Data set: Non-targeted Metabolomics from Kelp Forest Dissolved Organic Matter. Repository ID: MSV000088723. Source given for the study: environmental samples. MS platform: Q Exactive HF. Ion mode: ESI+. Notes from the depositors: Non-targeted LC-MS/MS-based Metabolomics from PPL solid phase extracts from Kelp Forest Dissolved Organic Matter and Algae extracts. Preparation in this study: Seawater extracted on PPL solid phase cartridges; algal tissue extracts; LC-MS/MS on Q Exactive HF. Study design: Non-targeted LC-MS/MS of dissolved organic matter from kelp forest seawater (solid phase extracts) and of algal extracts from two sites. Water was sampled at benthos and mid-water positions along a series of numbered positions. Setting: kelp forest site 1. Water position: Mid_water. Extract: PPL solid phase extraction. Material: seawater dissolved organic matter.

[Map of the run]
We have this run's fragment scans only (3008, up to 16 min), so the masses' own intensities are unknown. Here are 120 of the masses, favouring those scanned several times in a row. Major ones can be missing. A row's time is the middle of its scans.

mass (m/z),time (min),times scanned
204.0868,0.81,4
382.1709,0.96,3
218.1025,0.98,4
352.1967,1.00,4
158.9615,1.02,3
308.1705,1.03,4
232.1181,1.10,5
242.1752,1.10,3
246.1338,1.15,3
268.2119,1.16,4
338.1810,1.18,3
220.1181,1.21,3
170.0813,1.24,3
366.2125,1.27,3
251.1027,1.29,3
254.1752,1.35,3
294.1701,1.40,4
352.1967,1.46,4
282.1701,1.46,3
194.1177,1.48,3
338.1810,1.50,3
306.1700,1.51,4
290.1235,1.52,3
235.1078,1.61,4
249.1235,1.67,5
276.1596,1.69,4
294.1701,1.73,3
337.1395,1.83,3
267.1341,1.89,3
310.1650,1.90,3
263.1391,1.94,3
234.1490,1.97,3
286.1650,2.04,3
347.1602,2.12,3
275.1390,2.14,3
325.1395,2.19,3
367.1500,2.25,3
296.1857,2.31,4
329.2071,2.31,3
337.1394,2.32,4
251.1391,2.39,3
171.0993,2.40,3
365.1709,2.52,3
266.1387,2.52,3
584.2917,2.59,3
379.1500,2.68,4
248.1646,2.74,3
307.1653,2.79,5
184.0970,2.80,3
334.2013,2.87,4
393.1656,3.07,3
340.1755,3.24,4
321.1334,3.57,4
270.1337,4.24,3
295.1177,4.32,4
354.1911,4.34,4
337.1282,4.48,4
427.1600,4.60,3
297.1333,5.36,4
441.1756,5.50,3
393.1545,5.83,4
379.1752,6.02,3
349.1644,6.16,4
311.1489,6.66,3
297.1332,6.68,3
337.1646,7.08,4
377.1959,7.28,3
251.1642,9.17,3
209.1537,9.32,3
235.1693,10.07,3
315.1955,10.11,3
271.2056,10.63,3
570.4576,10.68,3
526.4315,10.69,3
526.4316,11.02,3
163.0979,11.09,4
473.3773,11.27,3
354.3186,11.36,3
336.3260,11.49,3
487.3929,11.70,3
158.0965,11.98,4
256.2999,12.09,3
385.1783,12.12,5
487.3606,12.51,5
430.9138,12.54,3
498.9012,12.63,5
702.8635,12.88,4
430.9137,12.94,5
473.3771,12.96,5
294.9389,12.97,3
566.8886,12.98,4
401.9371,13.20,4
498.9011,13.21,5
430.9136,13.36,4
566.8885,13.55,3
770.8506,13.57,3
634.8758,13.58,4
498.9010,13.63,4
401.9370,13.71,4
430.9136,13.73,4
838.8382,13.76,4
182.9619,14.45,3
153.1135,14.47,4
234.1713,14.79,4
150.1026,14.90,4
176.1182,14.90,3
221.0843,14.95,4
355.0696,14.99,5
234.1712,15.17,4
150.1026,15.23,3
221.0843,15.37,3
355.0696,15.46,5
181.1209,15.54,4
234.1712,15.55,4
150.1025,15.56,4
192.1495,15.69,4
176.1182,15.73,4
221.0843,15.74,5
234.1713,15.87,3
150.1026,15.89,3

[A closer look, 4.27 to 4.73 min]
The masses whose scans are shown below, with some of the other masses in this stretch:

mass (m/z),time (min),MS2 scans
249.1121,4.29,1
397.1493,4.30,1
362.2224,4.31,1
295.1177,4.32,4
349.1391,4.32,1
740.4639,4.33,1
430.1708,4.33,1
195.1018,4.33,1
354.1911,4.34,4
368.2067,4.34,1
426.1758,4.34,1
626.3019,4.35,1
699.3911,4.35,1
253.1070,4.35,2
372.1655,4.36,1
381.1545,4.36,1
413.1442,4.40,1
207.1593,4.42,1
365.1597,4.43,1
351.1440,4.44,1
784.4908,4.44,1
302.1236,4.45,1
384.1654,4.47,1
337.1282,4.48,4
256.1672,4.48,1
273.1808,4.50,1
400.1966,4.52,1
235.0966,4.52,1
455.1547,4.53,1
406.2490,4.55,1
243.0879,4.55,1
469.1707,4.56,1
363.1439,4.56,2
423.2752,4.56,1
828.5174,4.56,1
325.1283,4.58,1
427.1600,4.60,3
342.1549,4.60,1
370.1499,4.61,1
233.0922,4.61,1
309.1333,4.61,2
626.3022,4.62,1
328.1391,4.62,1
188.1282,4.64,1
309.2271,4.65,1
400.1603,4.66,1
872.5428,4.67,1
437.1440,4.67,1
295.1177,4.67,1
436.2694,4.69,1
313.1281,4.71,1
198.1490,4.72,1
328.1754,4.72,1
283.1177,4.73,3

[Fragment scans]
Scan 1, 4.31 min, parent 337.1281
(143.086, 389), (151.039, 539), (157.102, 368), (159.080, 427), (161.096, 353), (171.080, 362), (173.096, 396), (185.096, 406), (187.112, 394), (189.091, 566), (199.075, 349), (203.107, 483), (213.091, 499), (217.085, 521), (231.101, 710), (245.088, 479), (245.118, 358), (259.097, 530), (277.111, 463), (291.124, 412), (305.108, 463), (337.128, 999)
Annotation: Ion formula C17H21O7+; adduct and structure open. (p = 0.99).
Peaks: 143.086 C11H11+ (C6H10O7 lost) | 151.039 C8H7O3+ (C9H14O4 lost) | 157.102 C12H13+ (C5H8O7 lost) | 159.080 C11H11O+ (C6H10O6 lost) | 161.096 C11H13O+ (C6H8O6 lost) | 171.080 C12H11O+ (C5H10O6 lost) | 173.096 C12H13O+ (C5H8O6 lost) | 185.096 C13H13O+ (C4H8O6 lost) | 187.112 C13H15O+ (C4H6O6 lost) | 189.091 C12H13O2+ (C5H8O5 lost) | 199.075 C13H11O2+ (C4H10O5 lost) | 203.107 C13H15O2+ (C4H6O5 lost) | 213.091 C14H13O2+ (C3H8O5 lost) | 231.101 C14H15O3+ (C3H6O4 lost) | 245.118 C15H17O3+ (C2H4O4 lost) | 259.097 C15H15O4+ (C2H6O3 lost) | 337.128 precursor

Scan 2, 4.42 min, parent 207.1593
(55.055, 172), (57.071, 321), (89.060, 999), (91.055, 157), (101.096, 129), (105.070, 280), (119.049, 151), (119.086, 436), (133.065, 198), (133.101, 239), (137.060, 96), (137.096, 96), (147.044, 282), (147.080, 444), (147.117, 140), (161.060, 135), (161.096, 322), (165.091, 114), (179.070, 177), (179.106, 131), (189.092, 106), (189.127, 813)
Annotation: Likely Triethylene glycol monobutyl ether, CCCCOCCOCCOCCO or a close isomer (C10H22O4, [M+H]+).

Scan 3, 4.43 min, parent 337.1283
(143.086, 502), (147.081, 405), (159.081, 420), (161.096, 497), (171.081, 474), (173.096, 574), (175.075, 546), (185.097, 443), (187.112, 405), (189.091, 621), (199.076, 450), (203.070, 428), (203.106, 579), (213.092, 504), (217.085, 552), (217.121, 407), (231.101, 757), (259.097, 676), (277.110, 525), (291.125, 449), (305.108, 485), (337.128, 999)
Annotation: Ion formula C17H21O7+; adduct and structure open. (p = 0.99).
Peaks: 143.086 C11H11+ (C6H10O7 lost) | 147.081 C10H11O+ (C7H10O6 lost) | 159.081 C11H11O+ (C6H10O6 lost) | 161.096 C11H13O+ (C6H8O6 lost) | 171.081 C12H11O+ (C5H10O6 lost) | 173.096 C12H13O+ (C5H8O6 lost) | 175.075 C11H11O2+ (C6H10O5 lost) | 185.097 C13H13O+ (C4H8O6 lost) | 187.112 C13H15O+ (C4H6O6 lost) | 189.091 C12H13O2+ (C5H8O5 lost) | 199.076 C13H11O2+ (C4H10O5 lost) | 203.070 C12H11O3+ (C5H10O4 lost) | 203.106 C13H15O2+ (C4H6O5 lost) | 213.092 C14H13O2+ (C3H8O5 lost) | 231.101 C14H15O3+ (C3H6O4 lost) | 259.097 C15H15O4+ (C2H6O3 lost) | 337.128 precursor

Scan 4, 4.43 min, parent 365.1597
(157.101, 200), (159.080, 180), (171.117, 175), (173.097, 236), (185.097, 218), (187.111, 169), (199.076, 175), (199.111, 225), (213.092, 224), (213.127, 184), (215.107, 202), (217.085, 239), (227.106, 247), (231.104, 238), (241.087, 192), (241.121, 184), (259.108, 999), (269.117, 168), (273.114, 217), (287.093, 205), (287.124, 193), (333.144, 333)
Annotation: C19H25O7+; most likely C19H24O7 as [M+H]+. No structure assigned. (p = 0.94).
Peaks: 157.101 C12H13+ | 159.080 C11H11O+ | 171.117 C13H15+ (C6H10O7 lost) | 173.097 C12H13O+ (C7H12O6 lost) | 185.097 C13H13O+ (C6H12O6 lost) | 187.111 C13H15O+ (C6H10O6 lost) | 199.076 C13H11O2+ (C6H14O5 lost) | 199.111 C14H15O+ (C5H10O6 lost) | 213.092 C14H13O2+ (C5H12O5 lost) | 213.127 C15H17O+ (C4H8O6 lost) | 215.107 C14H15O2+ (C5H10O5 lost) | 227.106 C15H15O2+ (C4H10O5 lost) | 269.117 C17H17O3+ | 287.093 C16H15O5+

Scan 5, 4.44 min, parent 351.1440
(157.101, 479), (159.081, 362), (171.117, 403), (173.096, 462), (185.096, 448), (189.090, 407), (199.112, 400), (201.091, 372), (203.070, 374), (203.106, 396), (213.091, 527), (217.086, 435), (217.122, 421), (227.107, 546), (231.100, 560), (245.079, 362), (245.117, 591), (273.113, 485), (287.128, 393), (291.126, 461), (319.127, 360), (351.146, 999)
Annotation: C18H23O7+; most likely C18H22O7 as [M+H]+. No structure assigned. (p = 0.93).
Peaks: 157.101 C12H13+ (C6H10O7 lost) | 159.081 C11H11O+ (C7H12O6 lost) | 171.117 C13H15+ (C5H8O7 lost) | 173.096 C12H13O+ (C6H10O6 lost) | 185.096 C13H13O+ (C5H10O6 lost) | 199.112 C14H15O+ (C4H8O6 lost) | 201.091 C13H13O2+ (C5H10O5 lost) | 203.070 C12H11O3+ (C6H12O4 lost) | 203.106 C13H15O2+ (C5H8O5 lost) | 213.091 C14H13O2+ (C4H10O5 lost) | 217.086 C13H13O3+ (C5H10O4 lost) | 217.122 C14H17O2+ (C4H6O5 lost) | 227.107 C15H15O2+ (C3H8O5 lost) | 245.117 C15H17O3+ (C3H6O4 lost) | 273.113 C16H17O4+ (C2H6O3 lost) | 287.128 C17H19O4+ (CH2O2 + H2O lost) | 351.146 precursor

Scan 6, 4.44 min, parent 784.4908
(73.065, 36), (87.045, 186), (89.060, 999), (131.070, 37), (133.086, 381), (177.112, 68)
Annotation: [M+NH4]+ of C34H70O18, probably HO-PEG17-OH, OCCOCCOCCOCCOCCOCCOCCOCCOCCOCCOCCOCCOCCOCCOCCOCCOCCO. (p = 0.87).
Structure candidates for C34H70O18 [M+NH4]+, most likely first: HO-PEG17-OH, OCCOCCOCCOCCOCCOCCOCCOCCOCCOCCOCCOCCOCCOCCOCCOCCOCCO: 0.87 | none of these: 0.13
Peaks: 87.045 C4H7O2+ | 89.060 C4H9O2+ (*CCOCCO) | 133.086 C6H13O3+ (*CCOCCOCCO) | 177.112 C8H17O4+ (*CCOCCOCCOCCO)

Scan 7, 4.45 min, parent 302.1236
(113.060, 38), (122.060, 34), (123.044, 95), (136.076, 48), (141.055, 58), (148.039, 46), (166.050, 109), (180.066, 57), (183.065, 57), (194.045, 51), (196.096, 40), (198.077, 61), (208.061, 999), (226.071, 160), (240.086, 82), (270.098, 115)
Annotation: Ion formula C13H20NO7+; adduct and structure open. (p = 0.97).
Peaks: 123.044 C7H7O2+ (C6H13NO5 lost) | 136.076 C8H10NO+ (C5H10O6 lost) | 141.055 C7H9O3+ (C6H11NO4 lost) | 148.039 C8H6NO2+ | 166.050 C8H8NO3+ (C5H12O4 lost) | 180.066 C9H10NO3+ (C4H10O4 lost) | 183.065 C9H11O4+ (C4H9NO3 lost) | 198.077 C9H12NO4+ (C4H8O3 lost) | 208.061 C10H10NO4+ | 226.071 C10H12NO5+ (C3H8O2 lost) | 240.086 C11H14NO5+ (C2H6O2 lost) | 270.098 C12H16NO6+ (CH4O lost)

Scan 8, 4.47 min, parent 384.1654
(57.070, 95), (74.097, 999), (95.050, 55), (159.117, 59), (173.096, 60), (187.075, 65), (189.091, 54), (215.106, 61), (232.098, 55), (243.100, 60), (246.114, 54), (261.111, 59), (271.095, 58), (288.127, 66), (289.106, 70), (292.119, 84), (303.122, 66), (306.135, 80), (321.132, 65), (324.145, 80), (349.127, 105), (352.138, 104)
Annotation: Ion formula probably C18H26NO8+. (p = 0.80).
Peaks: 57.070 C4H9+ | 74.097 C4H12N+ | 95.050 C6H7O+ | 159.117 C12H15+ | 173.096 C12H13O+ | 187.075 C12H11O2+ (C6H15NO6 lost) | 189.091 C12H13O2+ (C6H13NO6 lost) | 215.106 C14H15O2+ (C4H11NO6 lost) | 232.098 C13H14NO3+ (C5H12O5 lost) | 246.114 C14H16NO3+ (C4H10O5 lost) | 292.119 C15H18NO5+ (C3H8O3 lost) | 324.145 C16H22NO6+ (C2H4O2 lost)

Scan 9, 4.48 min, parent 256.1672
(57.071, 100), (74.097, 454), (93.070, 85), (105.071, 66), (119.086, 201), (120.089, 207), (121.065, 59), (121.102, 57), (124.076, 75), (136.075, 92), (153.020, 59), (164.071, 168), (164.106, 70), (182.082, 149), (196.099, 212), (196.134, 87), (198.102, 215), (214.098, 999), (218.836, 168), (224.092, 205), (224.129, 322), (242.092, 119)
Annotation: By mass alone: 124.076 C7H10NO+, 121.102 C9H13+, 121.065 C8H9O+, 119.086 C9H11+, 93.070 C7H9+, 74.097 C4H12N+.

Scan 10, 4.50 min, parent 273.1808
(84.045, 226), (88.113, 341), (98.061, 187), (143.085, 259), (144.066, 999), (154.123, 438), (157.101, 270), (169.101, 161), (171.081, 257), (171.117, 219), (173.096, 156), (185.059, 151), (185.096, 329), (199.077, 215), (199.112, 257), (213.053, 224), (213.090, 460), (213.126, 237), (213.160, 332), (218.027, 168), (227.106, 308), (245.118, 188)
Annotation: C13H25N2O4+; most likely C13H24N2O4 as [M+H]+. No structure assigned. (p = 0.92). Class: Carboxylic acids and derivatives. This scan alone may not settle the call.
Peaks: 84.045 C4H6NO+ (C9H19NO3 lost) | 88.113 C5H14N+ (C8H11NO4 lost) | 98.061 C5H8NO+ (C8H17NO3 lost) | 143.085 C11H11+ | 144.066 C6H10NO3+ (C7H15NO lost) | 154.123 C9H16NO+ (C4H9NO3 lost) | 157.101 C12H13+ | 173.096 C12H13O+ | 213.160 C11H21N2O2+ (C2H4O2 lost)

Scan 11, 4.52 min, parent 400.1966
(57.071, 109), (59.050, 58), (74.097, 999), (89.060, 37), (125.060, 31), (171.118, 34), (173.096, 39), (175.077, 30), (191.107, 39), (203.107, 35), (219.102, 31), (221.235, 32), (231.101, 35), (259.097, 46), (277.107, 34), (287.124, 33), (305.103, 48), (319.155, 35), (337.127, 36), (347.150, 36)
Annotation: Ion formula C19H30NO8+; adduct and structure open. This scan alone may not settle the call. (p = 0.94).
Peaks: 57.071 C4H9+ | 59.050 C3H7O+ | 305.103 C16H17O6+

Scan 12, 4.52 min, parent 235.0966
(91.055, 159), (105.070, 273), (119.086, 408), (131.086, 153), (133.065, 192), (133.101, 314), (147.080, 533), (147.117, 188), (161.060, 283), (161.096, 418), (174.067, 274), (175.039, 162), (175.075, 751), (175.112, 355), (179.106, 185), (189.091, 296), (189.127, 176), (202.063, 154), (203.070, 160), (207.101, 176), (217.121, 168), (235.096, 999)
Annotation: Ion formula C13H15O4+; adduct and structure open. (p = 0.99).
Peaks: 91.055 C7H7+ (C6H8O4 lost) | 105.070 C8H9+ (C5H6O4 lost) | 119.086 C9H11+ (C4H4O4 lost) | 131.086 C10H11+ (C3H4O4 lost) | 133.065 C9H9O+ (C4H6O3 lost) | 133.101 C10H13+ (C3H2O4 lost) | 147.080 C10H11O+ (C3H4O3 lost) | 147.117 C11H15+ (C2O4 lost) | 161.060 C10H9O2+ (C3H6O2 lost) | 161.096 C11H13O+ (C2H2O3 lost) | 174.067 C11H10O2+• | 175.039 C10H7O3+ (C3H8O lost) | 175.075 C11H11O2+ (C2H4O2 lost) | 179.106 C11H15O2+ (C2O2 lost) | 189.091 C12H13O2+ (CH2O2 lost) | 202.063 C12H10O3+• | 235.096 precursor

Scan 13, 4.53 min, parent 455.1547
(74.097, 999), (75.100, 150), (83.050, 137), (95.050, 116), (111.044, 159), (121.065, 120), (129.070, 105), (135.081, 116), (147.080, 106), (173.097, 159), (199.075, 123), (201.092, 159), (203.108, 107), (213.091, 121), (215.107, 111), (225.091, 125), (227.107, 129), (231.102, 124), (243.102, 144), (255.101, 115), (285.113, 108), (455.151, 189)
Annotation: By mass alone: 147.080 C10H11O+, 135.081 C9H11O+, 129.070 C10H9+, 121.065 C8H9O+, 111.044 C6H7O2+, 83.050 C5H7O+.

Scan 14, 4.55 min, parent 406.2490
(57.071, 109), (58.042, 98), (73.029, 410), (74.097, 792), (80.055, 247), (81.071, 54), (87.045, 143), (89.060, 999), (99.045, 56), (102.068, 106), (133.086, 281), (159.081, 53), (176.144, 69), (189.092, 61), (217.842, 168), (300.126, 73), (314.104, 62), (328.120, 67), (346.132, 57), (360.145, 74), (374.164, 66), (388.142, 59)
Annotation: By mass alone: 133.086 C6H13O3+, 99.045 C5H7O2+, 89.060 C4H9O2+, 73.029 C3H5O2+. Possible markers: 133.086 (polyethylene glycol unit), 89.060 (polyethylene glycol unit).

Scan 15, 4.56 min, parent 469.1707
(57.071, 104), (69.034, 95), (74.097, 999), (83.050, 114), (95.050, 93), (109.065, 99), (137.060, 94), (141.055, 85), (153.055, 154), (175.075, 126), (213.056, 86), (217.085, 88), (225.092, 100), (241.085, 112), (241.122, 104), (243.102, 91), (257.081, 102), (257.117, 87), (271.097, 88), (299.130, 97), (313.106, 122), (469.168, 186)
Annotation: By mass alone: 153.055 C8H9O3+, 141.055 C7H9O3+, 109.065 C7H9O+, 83.050 C5H7O+, 74.097 C4H12N+, 69.034 C4H5O+.

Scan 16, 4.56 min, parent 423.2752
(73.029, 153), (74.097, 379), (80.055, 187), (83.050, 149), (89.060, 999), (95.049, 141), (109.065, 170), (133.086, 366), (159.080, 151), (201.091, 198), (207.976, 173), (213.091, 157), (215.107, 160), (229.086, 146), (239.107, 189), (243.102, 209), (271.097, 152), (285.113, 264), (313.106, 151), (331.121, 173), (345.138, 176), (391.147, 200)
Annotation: By mass alone: 159.080 C11H11O+, 133.086 C6H13O3+, 109.065 C7H9O+, 95.049 C6H7O+, 89.060 C4H9O2+, 83.050 C5H7O+, 74.097 C4H12N+, 73.029 C3H5O2+. Possible markers: 133.086 (polyethylene glycol unit), 89.060 (polyethylene glycol unit).

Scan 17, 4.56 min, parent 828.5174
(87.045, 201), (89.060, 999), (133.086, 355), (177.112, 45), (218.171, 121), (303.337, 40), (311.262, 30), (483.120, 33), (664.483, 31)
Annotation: [M+NH4]+ of C36H74O19; best candidate, uncertain: OCCOCCOCCOCCOCCOCCOCCOCCOCCOCCOCCOCCOCCOCCOCCOCCOCCOCCO. (p = 0.68).
Structure candidates for C36H74O19 [M+NH4]+, most likely first: OCCOCCOCCOCCOCCOCCOCCOCCOCCOCCOCCOCCOCCOCCOCCOCCOCCOCCO: 0.68 | none of these: 0.32
Peaks: 87.045 C4H7O2+ | 89.060 C4H9O2+ | 133.086 C6H13O3+ | 177.112 C8H17O4+

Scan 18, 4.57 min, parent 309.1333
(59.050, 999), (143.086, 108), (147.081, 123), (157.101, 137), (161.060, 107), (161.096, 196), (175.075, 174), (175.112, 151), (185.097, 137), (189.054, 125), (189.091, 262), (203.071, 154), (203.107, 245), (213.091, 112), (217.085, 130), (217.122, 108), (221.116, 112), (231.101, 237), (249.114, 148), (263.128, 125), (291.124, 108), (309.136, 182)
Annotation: C16H21O6+; most likely C16H20O6 as [M+H]+. No structure assigned. (p = 0.91).
Peaks: 59.050 C3H7O+ | 143.086 C11H11+ (C5H10O6 lost) | 147.081 C10H11O+ (C6H10O5 lost) | 157.101 C12H13+ (C4H8O6 lost) | 161.060 C10H9O2+ (C6H12O4 lost) | 161.096 C11H13O+ (C5H8O5 lost) | 175.075 C11H11O2+ (C5H10O4 lost) | 175.112 C12H15O+ (C4H6O5 lost) | 185.097 C13H13O+ (C3H8O5 lost) | 189.054 C11H9O3+ (C5H12O3 lost) | 189.091 C12H13O2+ (C4H8O4 lost) | 203.071 C12H11O3+ (C4H10O3 lost) | 203.107 C13H15O2+ (C3H6O4 lost) | 213.091 C14H13O2+ | 217.122 C14H17O2+ (C2H4O4 lost) | 231.101 C14H15O3+ (C2H6O3 lost) | 263.128 C15H19O4+ (CH2O2 lost) | 291.124 C16H19O5+ (H2O lost) | 309.136 precursor

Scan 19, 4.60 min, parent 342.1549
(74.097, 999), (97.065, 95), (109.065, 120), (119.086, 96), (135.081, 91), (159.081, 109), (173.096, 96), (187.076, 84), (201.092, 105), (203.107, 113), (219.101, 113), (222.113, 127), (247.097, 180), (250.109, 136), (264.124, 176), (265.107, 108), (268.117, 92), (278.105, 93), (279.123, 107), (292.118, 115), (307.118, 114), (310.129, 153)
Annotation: Ion formula C16H24NO7+; adduct and structure open. (p = 0.99).
Peaks: 97.065 C6H9O+ | 109.065 C7H9O+ | 119.086 C9H11+ | 135.081 C9H11O+ | 159.081 C11H11O+ (C5H13NO6 lost) | 173.096 C12H13O+ (C4H11NO6 lost) | 187.076 C12H11O2+ | 201.092 C13H13O2+ | 203.107 C13H15O2+ (C3H9NO5 lost) | 222.113 C12H16NO3+ (C4H8O4 lost) | 247.097 C14H15O4+ | 250.109 C13H16NO4+ (C3H8O3 lost) | 264.124 C14H18NO4+ (C2H6O3 lost) | 265.107 C14H17O5+ (C2H7NO2 lost) | 279.123 C15H19O5+ (CH5NO2 lost) | 292.118 C15H18NO5+ | 307.118 C16H19O6+ (H2O + NH3 lost) | 310.129 C15H20NO6+ (CH4O lost)

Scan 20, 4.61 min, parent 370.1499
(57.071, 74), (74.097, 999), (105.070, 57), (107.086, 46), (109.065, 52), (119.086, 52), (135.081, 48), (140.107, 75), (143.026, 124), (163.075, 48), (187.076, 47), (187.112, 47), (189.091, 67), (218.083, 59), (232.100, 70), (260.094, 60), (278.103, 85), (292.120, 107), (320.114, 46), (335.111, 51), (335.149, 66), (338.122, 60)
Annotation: Ion formula probably C17H24NO8+. This scan alone may not settle the call. (p = 0.88).
Peaks: 57.071 C4H9+ | 74.097 C4H12N+ | 105.070 C8H9+ | 107.086 C8H11+ | 109.065 C7H9O+ | 119.086 C9H11+ | 135.081 C9H11O+ | 140.107 C8H14NO+ | 163.075 C10H11O2+ | 187.076 C12H11O2+ (C5H13NO6 lost) | 187.112 C13H15O+ (C4H9NO7 lost) | 189.091 C12H13O2+ (C5H11NO6 lost) | 278.103 C14H16NO5+ (C3H8O3 lost) | 320.114 C16H18NO6+

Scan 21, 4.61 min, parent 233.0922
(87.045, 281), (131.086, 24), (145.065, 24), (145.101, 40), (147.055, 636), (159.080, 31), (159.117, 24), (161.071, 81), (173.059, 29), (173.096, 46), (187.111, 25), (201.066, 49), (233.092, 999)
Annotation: C12H13N2O3+; most likely C12H12N2O3 as [M+H]+. No structure assigned. (p = 0.96).
Structure candidates for C12H12N2O3 [M+H]+, most likely first: methyl 3-(4-oxoquinazolin-3-yl)propanoate, COC(=O)CCn1cnc2ccccc2c1=O: 0.23 | none of these: 0.77
Peaks: 87.045 C4H7O2+ (C8H6N2O lost) | 145.101 C11H13+ (CN2O3 lost) | 147.055 C8H7N2O+ (C4H6O2 lost) | 159.080 C11H11O+ (CH2N2O2 lost) | 161.071 C9H9N2O+ (C3H4O2 lost) | 173.059 C11H9O2+ (CH4N2O lost) | 201.066 C11H9N2O2+ (CH4O lost) | 233.092 precursor

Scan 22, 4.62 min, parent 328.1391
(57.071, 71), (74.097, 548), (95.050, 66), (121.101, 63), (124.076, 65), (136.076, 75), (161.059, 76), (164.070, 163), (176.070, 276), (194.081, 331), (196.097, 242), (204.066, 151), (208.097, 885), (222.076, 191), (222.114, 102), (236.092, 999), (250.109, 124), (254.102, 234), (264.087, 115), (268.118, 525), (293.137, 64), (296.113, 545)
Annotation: C15H22NO7+; most likely C15H21NO7 as [M+H]+. No structure assigned. (p = 0.90).
Peaks: 57.071 C4H9+ | 74.097 C4H12N+ | 95.050 C6H7O+ | 121.101 C9H13+ | 124.076 C7H10NO+ | 136.076 C8H10NO+ (C7H12O6 lost) | 161.059 C10H9O2+ (C5H13NO5 lost) | 164.070 C9H10NO2+ (C6H12O5 lost) | 194.081 C10H12NO3+ (C5H10O4 lost) | 196.097 C10H14NO3+ (C5H8O4 lost) | 208.097 C11H14NO3+ (C4H8O4 lost) | 222.076 C11H12NO4+ (C4H10O3 lost) | 222.114 C12H16NO3+ (C3H6O4 lost) | 236.092 C12H14NO4+ (C3H8O3 lost) | 250.109 C13H16NO4+ (C2H6O3 lost) | 254.102 C12H16NO5+ (C3H6O2 lost) | 264.087 C13H14NO5+ | 268.118 C13H18NO5+ (C2H4O2 lost) | 296.113 C14H18NO6+ (CH4O lost)

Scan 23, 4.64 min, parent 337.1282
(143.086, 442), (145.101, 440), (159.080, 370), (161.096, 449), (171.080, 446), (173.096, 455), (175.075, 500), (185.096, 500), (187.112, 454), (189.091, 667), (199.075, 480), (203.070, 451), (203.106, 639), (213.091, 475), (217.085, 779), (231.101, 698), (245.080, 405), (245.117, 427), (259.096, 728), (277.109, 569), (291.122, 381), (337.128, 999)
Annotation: Ion formula C17H21O7+; adduct and structure open. (p = 0.99).
Peaks: 143.086 C11H11+ (C6H10O7 lost) | 145.101 C11H13+ (C6H8O7 lost) | 159.080 C11H11O+ (C6H10O6 lost) | 161.096 C11H13O+ (C6H8O6 lost) | 171.080 C12H11O+ (C5H10O6 lost) | 173.096 C12H13O+ (C5H8O6 lost) | 175.075 C11H11O2+ (C6H10O5 lost) | 185.096 C13H13O+ (C4H8O6 lost) | 187.112 C13H15O+ (C4H6O6 lost) | 189.091 C12H13O2+ (C5H8O5 lost) | 199.075 C13H11O2+ (C4H10O5 lost) | 203.070 C12H11O3+ (C5H10O4 lost) | 203.106 C13H15O2+ (C4H6O5 lost) | 213.091 C14H13O2+ (C3H8O5 lost) | 217.085 C13H13O3+ (C4H8O4 lost) | 245.080 C14H13O4+ (C3H8O3 lost) | 245.117 C15H17O3+ (C2H4O4 lost) | 259.096 C15H15O4+ (C2H6O3 lost) | 277.109 C15H17O5+ (C2H4O2 lost) | 291.122 C16H19O5+ (CH2O2 lost) | 337.128 precursor

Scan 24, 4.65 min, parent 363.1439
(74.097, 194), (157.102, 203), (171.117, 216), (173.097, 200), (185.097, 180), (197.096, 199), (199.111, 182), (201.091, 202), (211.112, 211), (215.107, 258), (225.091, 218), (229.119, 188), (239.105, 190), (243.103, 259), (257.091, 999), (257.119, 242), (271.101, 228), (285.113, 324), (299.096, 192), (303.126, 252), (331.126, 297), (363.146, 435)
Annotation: C19H23O7+; most likely C19H22O7 as [M+H]+. No structure assigned. (p = 0.92).
Structure candidates for C19H22O7 [M+H]+, most likely first: Nagilactone C, CC(C)c1oc(=O)cc2c1C(O)C1OC(=O)C3(C)C(O)C4OC4C2(C)C13: 0.13 | none of these: 0.87
Peaks: 157.102 C12H13+ | 171.117 C13H15+ (C6H8O7 lost) | 173.097 C12H13O+ (C7H10O6 lost) | 185.097 C13H13O+ (C6H10O6 lost) | 197.096 C14H13O+ (C5H10O6 lost) | 199.111 C14H15O+ (C5H8O6 lost) | 201.091 C13H13O2+ (C6H10O5 lost) | 211.112 C15H15O+ (C4H8O6 lost) | 215.107 C14H15O2+ (C5H8O5 lost) | 225.091 C15H13O2+ (C4H10O5 lost) | 243.103 C15H15O3+ (C4H8O4 lost) | 285.113 C17H17O4+ (C2H6O3 lost) | 363.146 precursor

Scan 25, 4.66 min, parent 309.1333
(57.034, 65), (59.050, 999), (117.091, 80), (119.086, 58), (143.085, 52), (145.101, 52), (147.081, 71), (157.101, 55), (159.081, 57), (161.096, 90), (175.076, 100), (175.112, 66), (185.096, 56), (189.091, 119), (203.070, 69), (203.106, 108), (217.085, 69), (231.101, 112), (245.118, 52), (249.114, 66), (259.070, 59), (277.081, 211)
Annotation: C16H21O6+; most likely C16H20O6 as [M+H]+. No structure assigned. (p = 0.90).
Peaks: 57.034 C3H5O+ | 59.050 C3H7O+ | 117.091 C6H13O2+ (C10H8O4 lost) | 119.086 C9H11+ (C7H10O6 lost) | 143.085 C11H11+ (C5H10O6 lost) | 145.101 C11H13+ (C5H8O6 lost) | 147.081 C10H11O+ (C6H10O5 lost) | 157.101 C12H13+ (C4H8O6 lost) | 159.081 C11H11O+ (C5H10O5 lost) | 161.096 C11H13O+ (C5H8O5 lost) | 175.076 C11H11O2+ (C5H10O4 lost) | 175.112 C12H15O+ (C4H6O5 lost) | 185.096 C13H13O+ (C3H8O5 lost) | 189.091 C12H13O2+ (C4H8O4 lost) | 203.070 C12H11O3+ (C4H10O3 lost) | 203.106 C13H15O2+ (C3H6O4 lost) | 245.118 C15H17O3+ (CH2O2 + H2O lost)

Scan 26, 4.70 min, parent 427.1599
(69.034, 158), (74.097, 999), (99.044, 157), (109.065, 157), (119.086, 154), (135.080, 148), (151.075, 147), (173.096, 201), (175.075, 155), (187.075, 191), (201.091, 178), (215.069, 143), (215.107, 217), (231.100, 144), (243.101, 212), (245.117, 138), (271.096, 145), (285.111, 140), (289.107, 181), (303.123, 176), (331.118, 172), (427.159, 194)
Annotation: Ion formula probably C20H27O10+. (p = 0.57).
Peaks: 69.034 C4H5O+ | 99.044 C5H7O2+ | 109.065 C7H9O+ | 119.086 C9H11+ | 135.080 C9H11O+ | 151.075 C9H11O2+ | 173.096 C12H13O+ | 175.075 C11H11O2+ | 187.075 C12H11O2+ | 201.091 C13H13O2+ | 215.107 C14H15O2+ | 245.117 C15H17O3+ (C5H10O7 lost) | 289.107 C16H17O5+ (C4H10O5 lost) | 303.123 C17H19O5+ (C3H8O5 lost) | 331.118 C18H19O6+ | 427.159 precursor

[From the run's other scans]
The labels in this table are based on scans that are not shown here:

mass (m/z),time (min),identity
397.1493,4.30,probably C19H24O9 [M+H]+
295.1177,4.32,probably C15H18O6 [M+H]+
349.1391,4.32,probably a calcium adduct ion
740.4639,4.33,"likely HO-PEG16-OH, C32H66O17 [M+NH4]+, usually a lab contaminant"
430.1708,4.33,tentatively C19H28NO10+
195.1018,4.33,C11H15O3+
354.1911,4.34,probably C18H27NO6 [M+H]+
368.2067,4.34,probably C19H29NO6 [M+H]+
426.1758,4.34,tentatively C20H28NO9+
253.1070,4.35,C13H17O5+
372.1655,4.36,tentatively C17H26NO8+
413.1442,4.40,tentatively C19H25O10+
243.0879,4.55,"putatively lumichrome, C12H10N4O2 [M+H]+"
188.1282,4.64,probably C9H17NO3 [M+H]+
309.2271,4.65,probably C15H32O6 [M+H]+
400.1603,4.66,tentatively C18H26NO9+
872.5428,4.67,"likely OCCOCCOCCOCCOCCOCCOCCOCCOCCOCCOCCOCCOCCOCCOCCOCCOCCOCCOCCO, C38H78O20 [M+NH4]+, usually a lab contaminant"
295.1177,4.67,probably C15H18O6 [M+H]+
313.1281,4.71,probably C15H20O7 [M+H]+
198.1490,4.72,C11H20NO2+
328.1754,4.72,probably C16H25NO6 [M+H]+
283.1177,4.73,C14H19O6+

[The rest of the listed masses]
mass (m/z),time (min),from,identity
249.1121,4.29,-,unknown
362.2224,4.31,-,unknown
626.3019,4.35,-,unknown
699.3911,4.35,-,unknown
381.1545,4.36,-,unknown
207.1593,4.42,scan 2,"likely Triethylene glycol monobutyl ether or an isomer, C10H22O4 [M+H]+, usually a lab contaminant"
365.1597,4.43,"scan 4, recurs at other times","probably C19H24O7 [M+H]+ (perhaps background, or a peak's tail)"
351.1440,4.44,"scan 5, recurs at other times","probably C18H22O7 [M+H]+ (perhaps background, or a peak's tail)"
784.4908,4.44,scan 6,"likely HO-PEG17-OH, C34H70O18 [M+NH4]+, usually a lab contaminant"
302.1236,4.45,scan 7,C13H20NO7+
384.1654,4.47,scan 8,tentatively C18H26NO8+
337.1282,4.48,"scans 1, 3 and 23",C17H21O7+
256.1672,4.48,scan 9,unknown
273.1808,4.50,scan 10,probably C13H24N2O4 [M+H]+
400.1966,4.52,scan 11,probably C19H30NO8+
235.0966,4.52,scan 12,C13H15O4+
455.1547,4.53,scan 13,unknown
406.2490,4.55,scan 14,unknown
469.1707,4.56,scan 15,unknown
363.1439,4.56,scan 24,probably C19H22O7 [M+H]+
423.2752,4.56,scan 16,unknown
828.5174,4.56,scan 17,"tentatively OCCOCCOCCOCCOCCOCCOCCOCCOCCOCCOCCOCCOCCOCCOCCOCCOCCOCCO, C36H74O19 [M+NH4]+, usually a lab contaminant"
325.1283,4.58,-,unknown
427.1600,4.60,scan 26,tentatively C20H27O10+
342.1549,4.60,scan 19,C16H24NO7+
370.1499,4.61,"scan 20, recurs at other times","tentatively C17H24NO8+ (perhaps background, or a peak's tail)"
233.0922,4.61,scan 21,probably C12H12N2O3 [M+H]+
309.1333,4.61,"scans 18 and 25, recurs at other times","probably C16H20O6 [M+H]+ (perhaps background, or a peak's tail)"
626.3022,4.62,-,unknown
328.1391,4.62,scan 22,probably C15H21NO7 [M+H]+
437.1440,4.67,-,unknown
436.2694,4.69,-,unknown